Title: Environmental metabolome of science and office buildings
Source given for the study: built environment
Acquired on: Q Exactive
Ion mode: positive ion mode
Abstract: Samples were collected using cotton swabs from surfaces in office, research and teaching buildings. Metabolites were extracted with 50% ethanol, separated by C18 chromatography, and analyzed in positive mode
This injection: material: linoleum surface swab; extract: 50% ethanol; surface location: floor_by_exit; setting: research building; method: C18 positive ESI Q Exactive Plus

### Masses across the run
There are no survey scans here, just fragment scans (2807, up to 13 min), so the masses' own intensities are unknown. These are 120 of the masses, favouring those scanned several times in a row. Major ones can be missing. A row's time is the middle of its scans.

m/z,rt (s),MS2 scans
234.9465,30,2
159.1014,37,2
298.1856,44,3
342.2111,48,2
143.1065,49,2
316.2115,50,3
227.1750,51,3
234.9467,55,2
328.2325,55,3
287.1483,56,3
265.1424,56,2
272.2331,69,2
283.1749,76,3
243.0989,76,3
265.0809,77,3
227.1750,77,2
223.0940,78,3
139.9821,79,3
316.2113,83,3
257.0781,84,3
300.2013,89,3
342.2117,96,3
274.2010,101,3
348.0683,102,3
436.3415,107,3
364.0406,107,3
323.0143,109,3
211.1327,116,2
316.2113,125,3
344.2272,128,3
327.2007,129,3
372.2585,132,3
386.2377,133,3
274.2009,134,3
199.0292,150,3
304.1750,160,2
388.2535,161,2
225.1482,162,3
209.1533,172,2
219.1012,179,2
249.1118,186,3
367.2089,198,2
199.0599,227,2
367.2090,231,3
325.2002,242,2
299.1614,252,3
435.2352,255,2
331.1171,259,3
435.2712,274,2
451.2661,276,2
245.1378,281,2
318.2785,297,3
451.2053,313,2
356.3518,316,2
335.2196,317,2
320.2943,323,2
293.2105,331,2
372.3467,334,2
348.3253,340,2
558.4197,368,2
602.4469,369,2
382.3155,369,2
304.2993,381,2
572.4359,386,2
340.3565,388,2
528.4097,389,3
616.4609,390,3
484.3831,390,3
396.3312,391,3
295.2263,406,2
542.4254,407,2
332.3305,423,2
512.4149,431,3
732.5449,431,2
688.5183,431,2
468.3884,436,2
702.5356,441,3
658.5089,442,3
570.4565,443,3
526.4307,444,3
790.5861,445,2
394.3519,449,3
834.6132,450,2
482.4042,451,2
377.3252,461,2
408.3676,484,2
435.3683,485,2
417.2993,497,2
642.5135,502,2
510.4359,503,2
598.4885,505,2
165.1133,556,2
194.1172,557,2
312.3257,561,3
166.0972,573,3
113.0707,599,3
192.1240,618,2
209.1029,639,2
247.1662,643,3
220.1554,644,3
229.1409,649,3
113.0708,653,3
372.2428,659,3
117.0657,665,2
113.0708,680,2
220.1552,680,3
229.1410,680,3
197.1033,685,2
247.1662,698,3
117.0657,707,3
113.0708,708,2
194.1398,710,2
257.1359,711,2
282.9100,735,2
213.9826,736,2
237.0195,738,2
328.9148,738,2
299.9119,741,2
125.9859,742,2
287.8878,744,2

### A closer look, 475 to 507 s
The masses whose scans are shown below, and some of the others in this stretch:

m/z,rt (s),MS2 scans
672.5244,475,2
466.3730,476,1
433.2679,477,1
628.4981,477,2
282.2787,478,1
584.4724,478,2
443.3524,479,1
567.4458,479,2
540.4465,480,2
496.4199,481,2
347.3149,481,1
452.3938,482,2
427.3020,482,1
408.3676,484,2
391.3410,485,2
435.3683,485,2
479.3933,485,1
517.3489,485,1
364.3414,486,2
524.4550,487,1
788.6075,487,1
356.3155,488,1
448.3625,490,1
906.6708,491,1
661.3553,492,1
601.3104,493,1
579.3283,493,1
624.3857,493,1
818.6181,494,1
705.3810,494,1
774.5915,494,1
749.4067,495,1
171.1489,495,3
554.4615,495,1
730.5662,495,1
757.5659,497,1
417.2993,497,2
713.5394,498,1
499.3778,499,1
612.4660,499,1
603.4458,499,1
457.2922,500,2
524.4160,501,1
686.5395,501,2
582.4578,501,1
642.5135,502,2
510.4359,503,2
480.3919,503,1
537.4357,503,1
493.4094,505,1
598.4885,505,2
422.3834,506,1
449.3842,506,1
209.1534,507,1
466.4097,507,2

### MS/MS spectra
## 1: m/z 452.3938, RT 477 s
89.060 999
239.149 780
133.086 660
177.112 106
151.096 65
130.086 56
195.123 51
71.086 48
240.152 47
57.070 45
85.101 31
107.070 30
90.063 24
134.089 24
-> Likely CCCCCCCCCCCCCCOCCOCCOCCOCCOCCO or a close isomer (C24H50O6, [M+NH4]+). Confidence 0.75.
Peak formulas, by exact mass:
- 57.070 C4H9+
- 71.086 C5H11+
- 151.096 C6H15O4+
- 195.123 C8H19O5+
- 239.149 C10H23O6+

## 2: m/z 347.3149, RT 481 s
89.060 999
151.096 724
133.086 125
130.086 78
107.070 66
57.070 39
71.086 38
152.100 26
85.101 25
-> Likely 2-[2-(2-tetradecoxyethoxy)ethoxy]ethanol, CCCCCCCCCCCCCCOCCOCCOCCO or a close isomer (C20H42O4, [M+H]+). Confidence 0.74. Class: Organooxygen compounds.
Peak formulas, by exact mass:
- 107.070 C4H11O3+
- 151.096 C6H15O4+ (loss of C14H28)

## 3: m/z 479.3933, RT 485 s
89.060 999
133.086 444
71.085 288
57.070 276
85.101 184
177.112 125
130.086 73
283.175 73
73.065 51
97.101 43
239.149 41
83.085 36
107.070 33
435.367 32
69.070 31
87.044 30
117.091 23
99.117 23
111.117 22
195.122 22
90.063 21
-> [M+H]+ of C26H54O7; a weak lead is 3,6,9,12,15,18-Hexaoxadotriacontan-1-ol, CCCCCCCCCCCCCCOCCOCCOCCOCCOCCOCCO or something close to it. Confidence 0.66.
Peak formulas, by exact mass:
- 57.070 C4H9+
- 71.085 C5H11+
- 73.065 C4H9O+
- 85.101 C6H13+
- 97.101 C7H13+
- 239.149 C10H23O6+
- 283.175 C12H27O7+ (loss of C14H28)

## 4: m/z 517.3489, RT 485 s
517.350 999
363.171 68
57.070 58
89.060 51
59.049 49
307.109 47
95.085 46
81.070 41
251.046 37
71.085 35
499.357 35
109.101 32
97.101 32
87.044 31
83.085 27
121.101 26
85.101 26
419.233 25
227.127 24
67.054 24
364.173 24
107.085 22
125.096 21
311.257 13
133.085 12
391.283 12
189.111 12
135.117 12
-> Comes out with scan 3, and together they fit one molecule, C26H54O7, as [M+H]+ there and [M+K]+ here. So this ion is probably C26H54KO7+.
Peak formulas, by exact mass:
- 57.070 C4H9+
- 59.049 C3H7O+
- 67.054 C5H7+
- 71.085 C5H11+
- 81.070 C6H9+
- 83.085 C6H11+
- 85.101 C6H13+
- 87.044 C4H7O2+
- 95.085 C7H11+
- 97.101 C7H13+
- 107.085 C8H11+
- 109.101 C8H13+
- 121.101 C9H13+
- 125.096 C8H13O+
- 135.117 C10H15+
- 189.111 C9H17O4+
- 227.127 C12H19O4+
- 517.350 C26H54KO7+ (precursor)

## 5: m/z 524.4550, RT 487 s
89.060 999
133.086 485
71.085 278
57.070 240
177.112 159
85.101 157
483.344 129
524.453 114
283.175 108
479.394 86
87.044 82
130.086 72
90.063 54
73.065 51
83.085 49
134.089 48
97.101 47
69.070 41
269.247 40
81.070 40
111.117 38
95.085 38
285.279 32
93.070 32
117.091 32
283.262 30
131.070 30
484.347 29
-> Low-mass fragments fit 133.086 C6H13O3+, 130.086 C6H12NO2+, 89.060 C4H9O2+, 87.044 C4H7O2+, 85.101 C6H13+, 73.065 C4H9O+, 71.085 C5H11+, 57.070 C4H9+. Often a marker: 133.086 (polyethylene glycol unit), 89.060 (polyethylene glycol unit); isomers are possible.

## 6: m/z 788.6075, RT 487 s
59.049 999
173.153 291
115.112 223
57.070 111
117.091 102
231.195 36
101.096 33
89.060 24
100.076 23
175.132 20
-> Ion C40H86NO13+, likely [M+NH4]+ of C40H82O13; structure open. Confidence 0.88.
Peak formulas, by exact mass:
- 57.070 C4H9+
- 59.049 C3H7O+
- 115.112 C7H15O+
- 117.091 C6H13O2+
- 173.153 C10H21O2+
Possible structures for C40H82O13 [M+NH4]+ (probability):
- CCCCOCC(C)OCC(C)OCC(C)OCC(C)OCC(C)OCC(C)OCC(C)OCC(C)OCC(C)OCC(C)OCC(C)OCC(C)O, p=0.40
- CCCCOC(C)COC(C)COC(C)COC(C)COC(C)COC(C)COC(C)COC(C)COC(C)COC(C)COC(C)COC(C)CO, p=0.26
- none of these, p=0.34

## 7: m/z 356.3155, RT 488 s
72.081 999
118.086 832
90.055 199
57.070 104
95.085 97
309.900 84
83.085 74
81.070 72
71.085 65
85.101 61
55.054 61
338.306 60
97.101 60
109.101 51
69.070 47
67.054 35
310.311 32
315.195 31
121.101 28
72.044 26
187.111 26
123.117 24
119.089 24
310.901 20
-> Ion C21H42NO3+, likely [M+H]+ of C21H41NO3; structure open. Confidence 0.96. Class: Carboxylic acids and derivatives.
Peak formulas, by exact mass:
- 55.054 C4H7+
- 57.070 C4H9+
- 69.070 C5H9+
- 71.085 C5H11+
- 72.081 C4H10N+
- 81.070 C6H9+
- 83.085 C6H11+
- 85.101 C6H13+
- 90.055 C3H8NO2+
- 95.085 C7H11+
- 97.101 C7H13+
- 109.101 C8H13+
- 118.086 C5H12NO2+

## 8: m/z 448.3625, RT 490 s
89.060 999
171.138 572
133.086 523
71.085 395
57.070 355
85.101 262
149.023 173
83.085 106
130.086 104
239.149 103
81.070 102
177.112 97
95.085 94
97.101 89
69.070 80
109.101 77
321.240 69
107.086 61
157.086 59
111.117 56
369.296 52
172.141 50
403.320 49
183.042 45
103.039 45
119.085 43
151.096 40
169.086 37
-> Tentative composition C24H50NO6+. Another ion of the same compound would help confirm this. Confidence 0.68.
Peak formulas, by exact mass:
- 57.070 C4H9+
- 69.070 C5H9+
- 71.085 C5H11+
- 81.070 C6H9+
- 83.085 C6H11+
- 85.101 C6H13+
- 95.085 C7H11+
- 97.101 C7H13+
- 103.039 C4H7O3+
- 107.086 C8H11+
- 109.101 C8H13+
- 111.117 C8H15+
- 119.085 C9H11+
- 151.096 C6H15O4+
- 157.086 C8H13O3+
- 171.138 C10H19O2+
- 239.149 C10H23O6+

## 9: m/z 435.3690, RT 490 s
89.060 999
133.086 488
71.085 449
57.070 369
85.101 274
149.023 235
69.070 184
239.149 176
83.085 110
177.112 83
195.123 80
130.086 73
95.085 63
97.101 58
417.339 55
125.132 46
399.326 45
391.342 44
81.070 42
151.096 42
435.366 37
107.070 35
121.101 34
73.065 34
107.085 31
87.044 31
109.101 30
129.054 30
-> This mass peaks at the same time as that of scan 1, and together they fit one molecule, C24H50O6, as [M+NH4]+ there and [M+H]+ here. The ion is then C24H51O6+.
Peak formulas, by exact mass:
- 57.070 C4H9+
- 69.070 C5H9+
- 71.085 C5H11+
- 81.070 C6H9+
- 83.085 C6H11+
- 85.101 C6H13+
- 95.085 C7H11+
- 97.101 C7H13+
- 125.132 C9H17+
- 151.096 C6H15O4+
- 195.123 C8H19O5+
- 239.149 C10H23O6+ (loss of C14H28)
- 391.342 C22H47O5+ (loss of C2H4O)
- 435.366 C24H51O6+ (precursor)

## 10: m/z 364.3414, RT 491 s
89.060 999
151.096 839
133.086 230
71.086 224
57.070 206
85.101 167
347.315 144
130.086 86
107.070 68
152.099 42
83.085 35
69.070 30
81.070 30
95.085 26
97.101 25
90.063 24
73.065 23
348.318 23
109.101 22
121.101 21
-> Elutes with scan 2, and together they fit one molecule, C20H42O4, as [M+H]+ there and [M+NH4]+ here. [M+NH4]+ of C20H42O4; a weak lead is 2-[2-(2-tetradecoxyethoxy)ethoxy]ethanol, CCCCCCCCCCCCCCOCCOCCOCCO or something close to it. Confidence 0.59.
Peak formulas, by exact mass:
- 57.070 C4H9+
- 71.086 C5H11+
- 85.101 C6H13+
- 107.070 C4H11O3+
- 151.096 C6H15O4+
- 347.315 C20H43O4+ (loss of NH3)

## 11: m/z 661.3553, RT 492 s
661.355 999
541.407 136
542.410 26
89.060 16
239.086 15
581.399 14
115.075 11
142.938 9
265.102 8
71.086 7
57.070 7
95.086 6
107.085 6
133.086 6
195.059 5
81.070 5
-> Precursor loses SO3 to 581.399. Low-mass fragments fit 115.075 C6H11O2+, 89.060 C4H9O2+, 71.086 C5H11+.

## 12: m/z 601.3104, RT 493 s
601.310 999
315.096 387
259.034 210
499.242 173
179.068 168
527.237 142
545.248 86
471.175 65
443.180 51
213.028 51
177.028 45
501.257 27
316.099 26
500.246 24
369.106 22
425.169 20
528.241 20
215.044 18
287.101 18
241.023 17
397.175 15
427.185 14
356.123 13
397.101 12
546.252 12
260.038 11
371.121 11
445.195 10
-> Ion C28H51NaO10P+, likely [M+Na]+ of C28H51O10P; structure open. Confidence 0.84.
Peak formulas, by exact mass:
- 177.028 C4H11NaO4P+
- 179.068 C8H12NaO3+
- 213.028 C7H11NaO4P+
- 215.044 C7H13NaO4P+
- 241.023 C8H11NaO5P+
- 259.034 C8H13NaO6P+
- 287.101 C11H21NaO5P+
- 315.096 C12H21NaO6P+
- 369.106 C15H23NaO7P+
- 425.169 C19H31NaO7P+ (loss of C9H20O3)
- 443.180 C19H33NaO8P+ (loss of C9H18O2)
- 471.175 C20H33NaO9P+ (loss of C8H18O)
- 499.242 C23H41NaO8P+ (loss of C5H10O2)
- 501.257 C23H43NaO8P+ (loss of C5H8O2)
- 527.237 C24H41NaO9P+ (loss of C4H10O)
- 545.248 C24H43NaO10P+ (loss of C4H8)
- 601.310 C28H51NaO10P+ (precursor)

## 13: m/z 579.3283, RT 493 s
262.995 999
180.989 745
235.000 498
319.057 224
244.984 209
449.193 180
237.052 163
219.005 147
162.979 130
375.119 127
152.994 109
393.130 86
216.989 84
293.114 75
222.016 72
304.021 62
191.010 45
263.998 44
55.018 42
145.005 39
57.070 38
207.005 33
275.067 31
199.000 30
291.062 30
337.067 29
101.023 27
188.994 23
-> Comes out with scan 12, and the two masses fit one molecule, C28H51O10P, as [M+Na]+ there and [M+H]+ here. That would make the ion C28H52O10P+.
Peak formulas, by exact mass:
- 55.018 C3H3O+
- 152.994 C3H6O5P+
- 162.979 C4H4O5P+
- 180.989 C4H6O6P+
- 191.010 C6H8O5P+
- 216.989 C7H6O6P+
- 219.005 C7H8O6P+
- 235.000 C7H8O7P+
- 237.052 C8H14O6P+
- 244.984 C8H6O7P+
- 262.995 C8H8O8P+
- 293.114 C12H22O6P+
- 393.130 C16H26O9P+ (loss of C12H26O)
- 449.193 C20H34O9P+ (loss of C8H18O)

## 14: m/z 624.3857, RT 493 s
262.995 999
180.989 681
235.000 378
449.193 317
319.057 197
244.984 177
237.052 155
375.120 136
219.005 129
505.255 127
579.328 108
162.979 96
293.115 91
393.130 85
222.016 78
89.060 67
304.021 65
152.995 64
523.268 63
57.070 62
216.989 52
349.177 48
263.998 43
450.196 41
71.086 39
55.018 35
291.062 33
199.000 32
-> Tentative composition C30H59NO10P+. Confidence 0.67.
Peak formulas, by exact mass:
- 57.070 C4H9+
- 89.060 C4H9O2+
- 152.995 C3H6O5P+
- 162.979 C4H4O5P+
- 180.989 C4H6O6P+
- 216.989 C7H6O6P+
- 219.005 C7H8O6P+
- 222.016 C6H9NO6P+
- 235.000 C7H8O7P+
- 237.052 C8H14O6P+
- 244.984 C8H6O7P+
- 262.995 C8H8O8P+
- 293.115 C12H22O6P+
- 319.057 C12H16O8P+
- 349.177 C16H30O6P+
- 523.268 C24H44O10P+ (loss of C6H15N)
- 579.328 C28H52O10P+ (loss of C2H7N)

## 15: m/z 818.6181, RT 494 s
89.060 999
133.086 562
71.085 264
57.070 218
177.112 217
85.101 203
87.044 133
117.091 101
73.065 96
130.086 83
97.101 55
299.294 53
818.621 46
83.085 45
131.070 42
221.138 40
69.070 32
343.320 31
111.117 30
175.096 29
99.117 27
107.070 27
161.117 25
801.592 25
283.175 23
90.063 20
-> [M+NH4]+ of C41H84O14; a weak lead is CCCCCCCCCCCCCCCOCCOCCOCCOCCOCCOCCOCCOCCOCCOCCOCCOCCOCCO or something close to it. Confidence 0.51. Class: Organooxygen compounds.
Peak formulas, by exact mass:
- 57.070 C4H9+
- 71.085 C5H11+
- 73.065 C4H9O+
- 83.085 C6H11+
- 85.101 C6H13+
- 87.044 C4H7O2+
- 89.060 C4H9O2+
- 97.101 C7H13+
- 117.091 C6H13O2+
- 131.070 C6H11O3+
- 133.086 C6H13O3+
- 177.112 C8H17O4+
- 221.138 C10H21O5+
- 299.294 C19H39O2+
- 818.621 C41H88NO14+ (precursor)

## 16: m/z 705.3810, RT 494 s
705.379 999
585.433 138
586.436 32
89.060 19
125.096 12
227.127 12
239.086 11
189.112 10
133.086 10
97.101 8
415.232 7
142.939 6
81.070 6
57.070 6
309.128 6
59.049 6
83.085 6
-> Low-mass fragments fit 133.086 C6H13O3+, 125.096 C8H13O+, 97.101 C7H13+, 89.060 C4H9O2+.

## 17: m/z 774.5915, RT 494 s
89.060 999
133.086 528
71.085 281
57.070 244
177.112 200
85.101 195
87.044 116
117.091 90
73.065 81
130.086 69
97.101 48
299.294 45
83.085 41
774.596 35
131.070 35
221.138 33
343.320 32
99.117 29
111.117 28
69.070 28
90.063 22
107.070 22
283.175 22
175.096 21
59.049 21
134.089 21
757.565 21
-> Ion C39H84NO13+, likely [M+NH4]+ of C39H80O13; structure open. Confidence 0.78.
Peak formulas, by exact mass:
- 57.070 C4H9+
- 71.085 C5H11+
- 73.065 C4H9O+
- 83.085 C6H11+
- 85.101 C6H13+
- 87.044 C4H7O2+
- 89.060 C4H9O2+
- 97.101 C7H13+
- 117.091 C6H13O2+
- 133.086 C6H13O3+
- 177.112 C8H17O4+
- 299.294 C19H39O2+
- 774.596 C39H84NO13+ (precursor)
Possible structures for C39H80O13 [M+NH4]+ (probability):
- CCCCCCCCCCCCCCCOCCOCCOCCOCCOCCOCCOCCOCCOCCOCCOCCOCCO, p=0.08
- CCCCCCCCCCCCCOCC(C)OCC(C)OCCOCCOCCOCCOCCOCCOCCOCCOCCOCCO (in silico), p=0.03
- CCCCCCCCCCCCOCC(C)OCC(C)OCC(C)OCCOCCOCCOCCOCCOCCOCCOCCOCCO (in silico), p=0.03
- none of these, p=0.86

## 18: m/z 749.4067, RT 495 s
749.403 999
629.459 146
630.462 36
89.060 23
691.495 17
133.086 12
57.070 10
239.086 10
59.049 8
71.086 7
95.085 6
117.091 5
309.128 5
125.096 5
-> Low-mass fragments fit 133.086 C6H13O3+, 89.060 C4H9O2+, 71.086 C5H11+, 59.049 C3H7O+, 57.070 C4H9+. Often a marker: 89.060 (polyethylene glycol unit); isomers are possible.

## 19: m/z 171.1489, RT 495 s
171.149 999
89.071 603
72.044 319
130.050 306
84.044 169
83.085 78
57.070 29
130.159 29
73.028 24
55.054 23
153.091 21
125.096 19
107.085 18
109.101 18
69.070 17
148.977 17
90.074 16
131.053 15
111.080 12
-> Ion C9H19N2O+, likely [M+H]+ of C9H18N2O; structure open. Confidence 0.92.
Peak formulas, by exact mass:
- 57.070 C4H9+ (loss of C5H10N2O)
- 72.044 C3H6NO+ (loss of C6H13N)
- 83.085 C6H11+ (loss of C3H8N2O)
- 84.044 C4H6NO+ (loss of C5H13N)
- 89.071 C3H9N2O+ (loss of C6H10)
- 171.149 C9H19N2O+ (precursor)
Possible structures for C9H18N2O [M+H]+ (probability):
- 3-Cyclohexyl-1,1-dimethylurea, CN(C)C(=O)NC1CCCCC1, p=0.14
- none of these, p=0.86

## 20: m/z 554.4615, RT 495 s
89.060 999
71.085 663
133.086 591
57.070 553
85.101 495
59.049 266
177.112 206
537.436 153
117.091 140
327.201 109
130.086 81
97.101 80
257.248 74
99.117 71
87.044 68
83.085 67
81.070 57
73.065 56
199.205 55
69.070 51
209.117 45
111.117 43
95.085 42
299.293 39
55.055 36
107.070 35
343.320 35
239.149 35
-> [M+NH4]+ of C29H60O8; a weak lead is CCCCCCCCCCCCCCCOCCOCCOCCOCCOCCOCCOCCO or something close to it. Confidence 0.63. Class: Organooxygen compounds.
Peak formulas, by exact mass:
- 57.070 C4H9+
- 59.049 C3H7O+
- 69.070 C5H9+
- 71.085 C5H11+
- 73.065 C4H9O+
- 81.070 C6H9+
- 83.085 C6H11+
- 85.101 C6H13+
- 87.044 C4H7O2+
- 95.085 C7H11+
- 97.101 C7H13+
- 99.117 C7H15+
- 111.117 C8H15+
- 117.091 C6H13O2+
- 199.205 C13H27O+
- 209.117 C12H17O3+
- 257.248 C16H33O2+
- 327.201 C14H31O8+
- 537.436 C29H61O8+ (loss of NH3)

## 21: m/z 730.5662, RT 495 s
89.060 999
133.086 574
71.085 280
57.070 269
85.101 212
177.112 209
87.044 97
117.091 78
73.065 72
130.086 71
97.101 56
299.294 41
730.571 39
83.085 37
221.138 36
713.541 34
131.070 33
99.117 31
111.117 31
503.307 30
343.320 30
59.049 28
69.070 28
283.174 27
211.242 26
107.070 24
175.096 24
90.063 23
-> [M+NH4]+ of C37H76O12; a weak lead is CCCCCCCCCCCCCCCOCCOCCOCCOCCOCCOCCOCCOCCOCCOCCOCCO or something close to it. Confidence 0.52. Class: Organooxygen compounds.
Peak formulas, by exact mass:
- 57.070 C4H9+
- 71.085 C5H11+
- 73.065 C4H9O+
- 85.101 C6H13+
- 87.044 C4H7O2+
- 89.060 C4H9O2+
- 97.101 C7H13+
- 117.091 C6H13O2+
- 133.086 C6H13O3+
- 177.112 C8H17O4+
- 299.294 C19H39O2+
- 730.571 C37H80NO12+ (precursor)
Possible structures for C37H76O12 [M+NH4]+ (probability):
- CCCCCCCCCCCCCCCOCCOCCOCCOCCOCCOCCOCCOCCOCCOCCOCCO, p=0.37
- none of these, p=0.63

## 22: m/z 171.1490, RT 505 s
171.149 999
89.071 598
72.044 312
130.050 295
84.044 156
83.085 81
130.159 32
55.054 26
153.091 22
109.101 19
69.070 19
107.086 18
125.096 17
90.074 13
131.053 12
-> Ion C9H19N2O+, likely [M+H]+ of C9H18N2O; structure open. Confidence 0.93.
Peak formulas, by exact mass:
- 55.054 C4H7+ (loss of C5H12N2O)
- 72.044 C3H6NO+ (loss of C6H13N)
- 83.085 C6H11+ (loss of C3H8N2O)
- 84.044 C4H6NO+ (loss of C5H13N)
- 89.071 C3H9N2O+ (loss of C6H10)
- 171.149 C9H19N2O+ (precursor)
Possible structures for C9H18N2O [M+H]+ (probability):
- 3-Cyclohexyl-1,1-dimethylurea, CN(C)C(=O)NC1CCCCC1, p=0.14
- none of these, p=0.86

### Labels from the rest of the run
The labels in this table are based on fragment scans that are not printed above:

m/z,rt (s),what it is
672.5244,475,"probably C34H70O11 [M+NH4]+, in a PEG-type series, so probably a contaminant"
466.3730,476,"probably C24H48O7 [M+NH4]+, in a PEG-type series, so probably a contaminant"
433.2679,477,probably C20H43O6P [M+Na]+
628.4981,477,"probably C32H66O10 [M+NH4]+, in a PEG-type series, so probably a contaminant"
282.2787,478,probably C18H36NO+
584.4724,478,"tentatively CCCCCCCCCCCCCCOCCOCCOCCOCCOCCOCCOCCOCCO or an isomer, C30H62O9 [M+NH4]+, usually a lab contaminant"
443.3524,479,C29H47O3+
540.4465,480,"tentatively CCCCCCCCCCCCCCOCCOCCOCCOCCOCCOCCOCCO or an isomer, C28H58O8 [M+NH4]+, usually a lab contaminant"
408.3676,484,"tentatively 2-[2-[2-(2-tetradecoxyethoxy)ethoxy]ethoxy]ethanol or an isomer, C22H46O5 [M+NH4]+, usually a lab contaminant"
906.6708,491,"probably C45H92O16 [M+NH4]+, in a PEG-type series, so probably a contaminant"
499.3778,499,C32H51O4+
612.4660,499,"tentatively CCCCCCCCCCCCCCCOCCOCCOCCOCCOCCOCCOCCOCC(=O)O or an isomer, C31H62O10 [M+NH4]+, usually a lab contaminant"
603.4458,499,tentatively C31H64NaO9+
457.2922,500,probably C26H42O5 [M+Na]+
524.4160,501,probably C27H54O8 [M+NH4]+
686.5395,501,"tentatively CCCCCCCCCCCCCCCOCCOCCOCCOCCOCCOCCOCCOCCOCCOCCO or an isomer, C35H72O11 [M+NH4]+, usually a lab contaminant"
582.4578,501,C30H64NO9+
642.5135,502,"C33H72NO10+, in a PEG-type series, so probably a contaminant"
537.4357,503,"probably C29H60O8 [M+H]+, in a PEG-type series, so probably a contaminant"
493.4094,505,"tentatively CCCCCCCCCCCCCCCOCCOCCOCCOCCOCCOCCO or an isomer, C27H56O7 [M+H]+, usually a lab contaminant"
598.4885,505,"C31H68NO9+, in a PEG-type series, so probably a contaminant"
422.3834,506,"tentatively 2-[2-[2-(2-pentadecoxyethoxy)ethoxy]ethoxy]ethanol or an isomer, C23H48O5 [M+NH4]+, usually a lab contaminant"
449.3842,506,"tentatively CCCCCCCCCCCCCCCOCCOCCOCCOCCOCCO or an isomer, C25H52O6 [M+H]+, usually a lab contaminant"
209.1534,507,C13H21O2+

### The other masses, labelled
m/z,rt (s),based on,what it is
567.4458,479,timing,"probably [M+H]+ of the molecule that gives 584.4724 (tentatively CCCCCCCCCCCCCCOCCOCCOCCOCCOCCOCCOCCOCCO or an isomer), usually a lab contaminant"
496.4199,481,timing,"probably [M+NH4]+ of the molecule that gives 479.3933 (tentatively 3,6,9,12,15,18-Hexaoxadotriacontan-1-ol or an isomer), usually a lab contaminant"
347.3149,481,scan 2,"likely 2-[2-(2-tetradecoxyethoxy)ethoxy]ethanol or an isomer, C20H42O4 [M+H]+, usually a lab contaminant"
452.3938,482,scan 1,"likely CCCCCCCCCCCCCCOCCOCCOCCOCCOCCO or an isomer, C24H50O6 [M+NH4]+, usually a lab contaminant"
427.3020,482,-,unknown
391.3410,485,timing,"probably [M+H]+ of the molecule that gives 408.3676 (C22H46O5), usually a lab contaminant"
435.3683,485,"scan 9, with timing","probably [M+H]+ of the molecule that gives 452.3938 (likely CCCCCCCCCCCCCCOCCOCCOCCOCCOCCO or an isomer), usually a lab contaminant"
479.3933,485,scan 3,"tentatively 3,6,9,12,15,18-Hexaoxadotriacontan-1-ol or an isomer, C26H54O7 [M+H]+, usually a lab contaminant"
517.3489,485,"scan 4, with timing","probably [M+K]+ of the molecule that gives 479.3933 (tentatively 3,6,9,12,15,18-Hexaoxadotriacontan-1-ol or an isomer), usually a lab contaminant"
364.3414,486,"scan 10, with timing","probably [M+NH4]+ of the molecule that gives 347.3149 (likely 2-[2-(2-tetradecoxyethoxy)ethoxy]ethanol or an isomer), usually a lab contaminant"
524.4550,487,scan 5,unknown
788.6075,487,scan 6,probably C40H82O13 [M+NH4]+
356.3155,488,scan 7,probably C21H41NO3 [M+H]+
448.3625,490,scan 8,tentatively C24H50NO6+
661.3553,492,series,"likely an ethoxylated polymer, one of a series 44.026 Da apart in neutral mass"
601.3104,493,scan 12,probably C28H51O10P [M+Na]+
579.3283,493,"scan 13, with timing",probably [M+H]+ of the molecule that gives 601.3104 (C28H51O10P)
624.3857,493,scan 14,tentatively C30H59NO10P+
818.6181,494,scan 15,"tentatively CCCCCCCCCCCCCCCOCCOCCOCCOCCOCCOCCOCCOCCOCCOCCOCCOCCOCCO or an isomer, C41H84O14 [M+NH4]+, usually a lab contaminant"
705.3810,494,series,"likely an ethoxylated polymer, one of a series 44.026 Da apart in neutral mass"
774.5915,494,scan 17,"probably C39H80O13 [M+NH4]+, in a PEG-type series, so probably a contaminant"
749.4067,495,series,"likely an ethoxylated polymer, one of a series 44.026 Da apart in neutral mass"
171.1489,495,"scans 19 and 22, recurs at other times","probably C9H18N2O [M+H]+ (perhaps background, or a peak's tail)"
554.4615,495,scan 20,"tentatively CCCCCCCCCCCCCCCOCCOCCOCCOCCOCCOCCOCCO or an isomer, C29H60O8 [M+NH4]+, usually a lab contaminant"
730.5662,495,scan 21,"tentatively CCCCCCCCCCCCCCCOCCOCCOCCOCCOCCOCCOCCOCCOCCOCCOCCO or an isomer, C37H76O12 [M+NH4]+, usually a lab contaminant"
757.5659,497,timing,"probably [M+H]+ of the molecule that gives 774.5915 (C39H80O13), in a PEG-type series, so probably a contaminant"
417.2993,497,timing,probably [M+H-H2O]+ of the molecule that gives 457.2922 (C26H42O5)
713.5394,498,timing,"probably [M+H]+ of the molecule that gives 730.5662 (C37H76O12), usually a lab contaminant"
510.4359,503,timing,"probably [M+NH4]+ of the molecule that gives 493.4094 (tentatively CCCCCCCCCCCCCCCOCCOCCOCCOCCOCCOCCO or an isomer), usually a lab contaminant"
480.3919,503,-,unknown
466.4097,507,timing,"probably [M+NH4]+ of the molecule that gives 449.3842 (tentatively CCCCCCCCCCCCCCCOCCOCCOCCOCCOCCO or an isomer), usually a lab contaminant"

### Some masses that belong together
- At 478 s, 2 masses probably come from one molecule, tentatively CCCCCCCCCCCCCCOCCOCCOCCOCCOCCOCCOCCOCCO or an isomer (C30H62O9), usually a lab contaminant: 584.4724 [M+NH4]+ and 567.4458 [M+H]+.
- At 481 s, 2 masses probably come from one molecule, likely 2-[2-(2-tetradecoxyethoxy)ethoxy]ethanol or an isomer (C20H42O4), usually a lab contaminant: 347.3149 [M+H]+ and 364.3414 [M+NH4]+.
- At 482 s, 2 masses probably come from one molecule, likely CCCCCCCCCCCCCCOCCOCCOCCOCCOCCO or an isomer (C24H50O6), usually a lab contaminant: 452.3938 [M+NH4]+ and 435.3683 [M+H]+.
- At 484 s, 2 masses probably come from one molecule, tentatively 2-[2-[2-(2-tetradecoxyethoxy)ethoxy]ethoxy]ethanol or an isomer (C22H46O5), usually a lab contaminant: 408.3676 [M+NH4]+ and 391.3410 [M+H]+.
- At 485 s, 3 masses probably come from one molecule, tentatively 3,6,9,12,15,18-Hexaoxadotriacontan-1-ol or an isomer (C26H54O7), usually a lab contaminant: 479.3933 [M+H]+, 496.4199 [M+NH4]+ and 517.3489 [M+K]+.
- At 493 s, 2 masses probably come from one molecule, C28H51O10P: 601.3104 [M+Na]+ and 579.3283 [M+H]+.
- At 494 s, 2 masses probably come from one molecule, C39H80O13, in a PEG-type series, so probably a contaminant: 774.5915 [M+NH4]+ and 757.5659 [M+H]+.
- At 495 s, 2 masses probably come from one molecule, tentatively CCCCCCCCCCCCCCCOCCOCCOCCOCCOCCOCCOCCOCCOCCOCCOCCO or an isomer (C37H76O12), usually a lab contaminant: 730.5662 [M+NH4]+ and 713.5394 [M+H]+.
- At 500 s, 2 masses probably come from one molecule, C26H42O5: 457.2922 [M+Na]+ and 417.2993 [M+H-H2O]+.
- At 505 s, 2 masses probably come from one molecule, tentatively CCCCCCCCCCCCCCCOCCOCCOCCOCCOCCOCCO or an isomer (C27H56O7), usually a lab contaminant: 493.4094 [M+H]+ and 510.4359 [M+NH4]+.
- At 506 s, 2 masses probably come from one molecule, tentatively CCCCCCCCCCCCCCCOCCOCCOCCOCCOCCO or an isomer (C25H52O6), usually a lab contaminant: 449.3842 [M+H]+ and 466.4097 [M+NH4]+.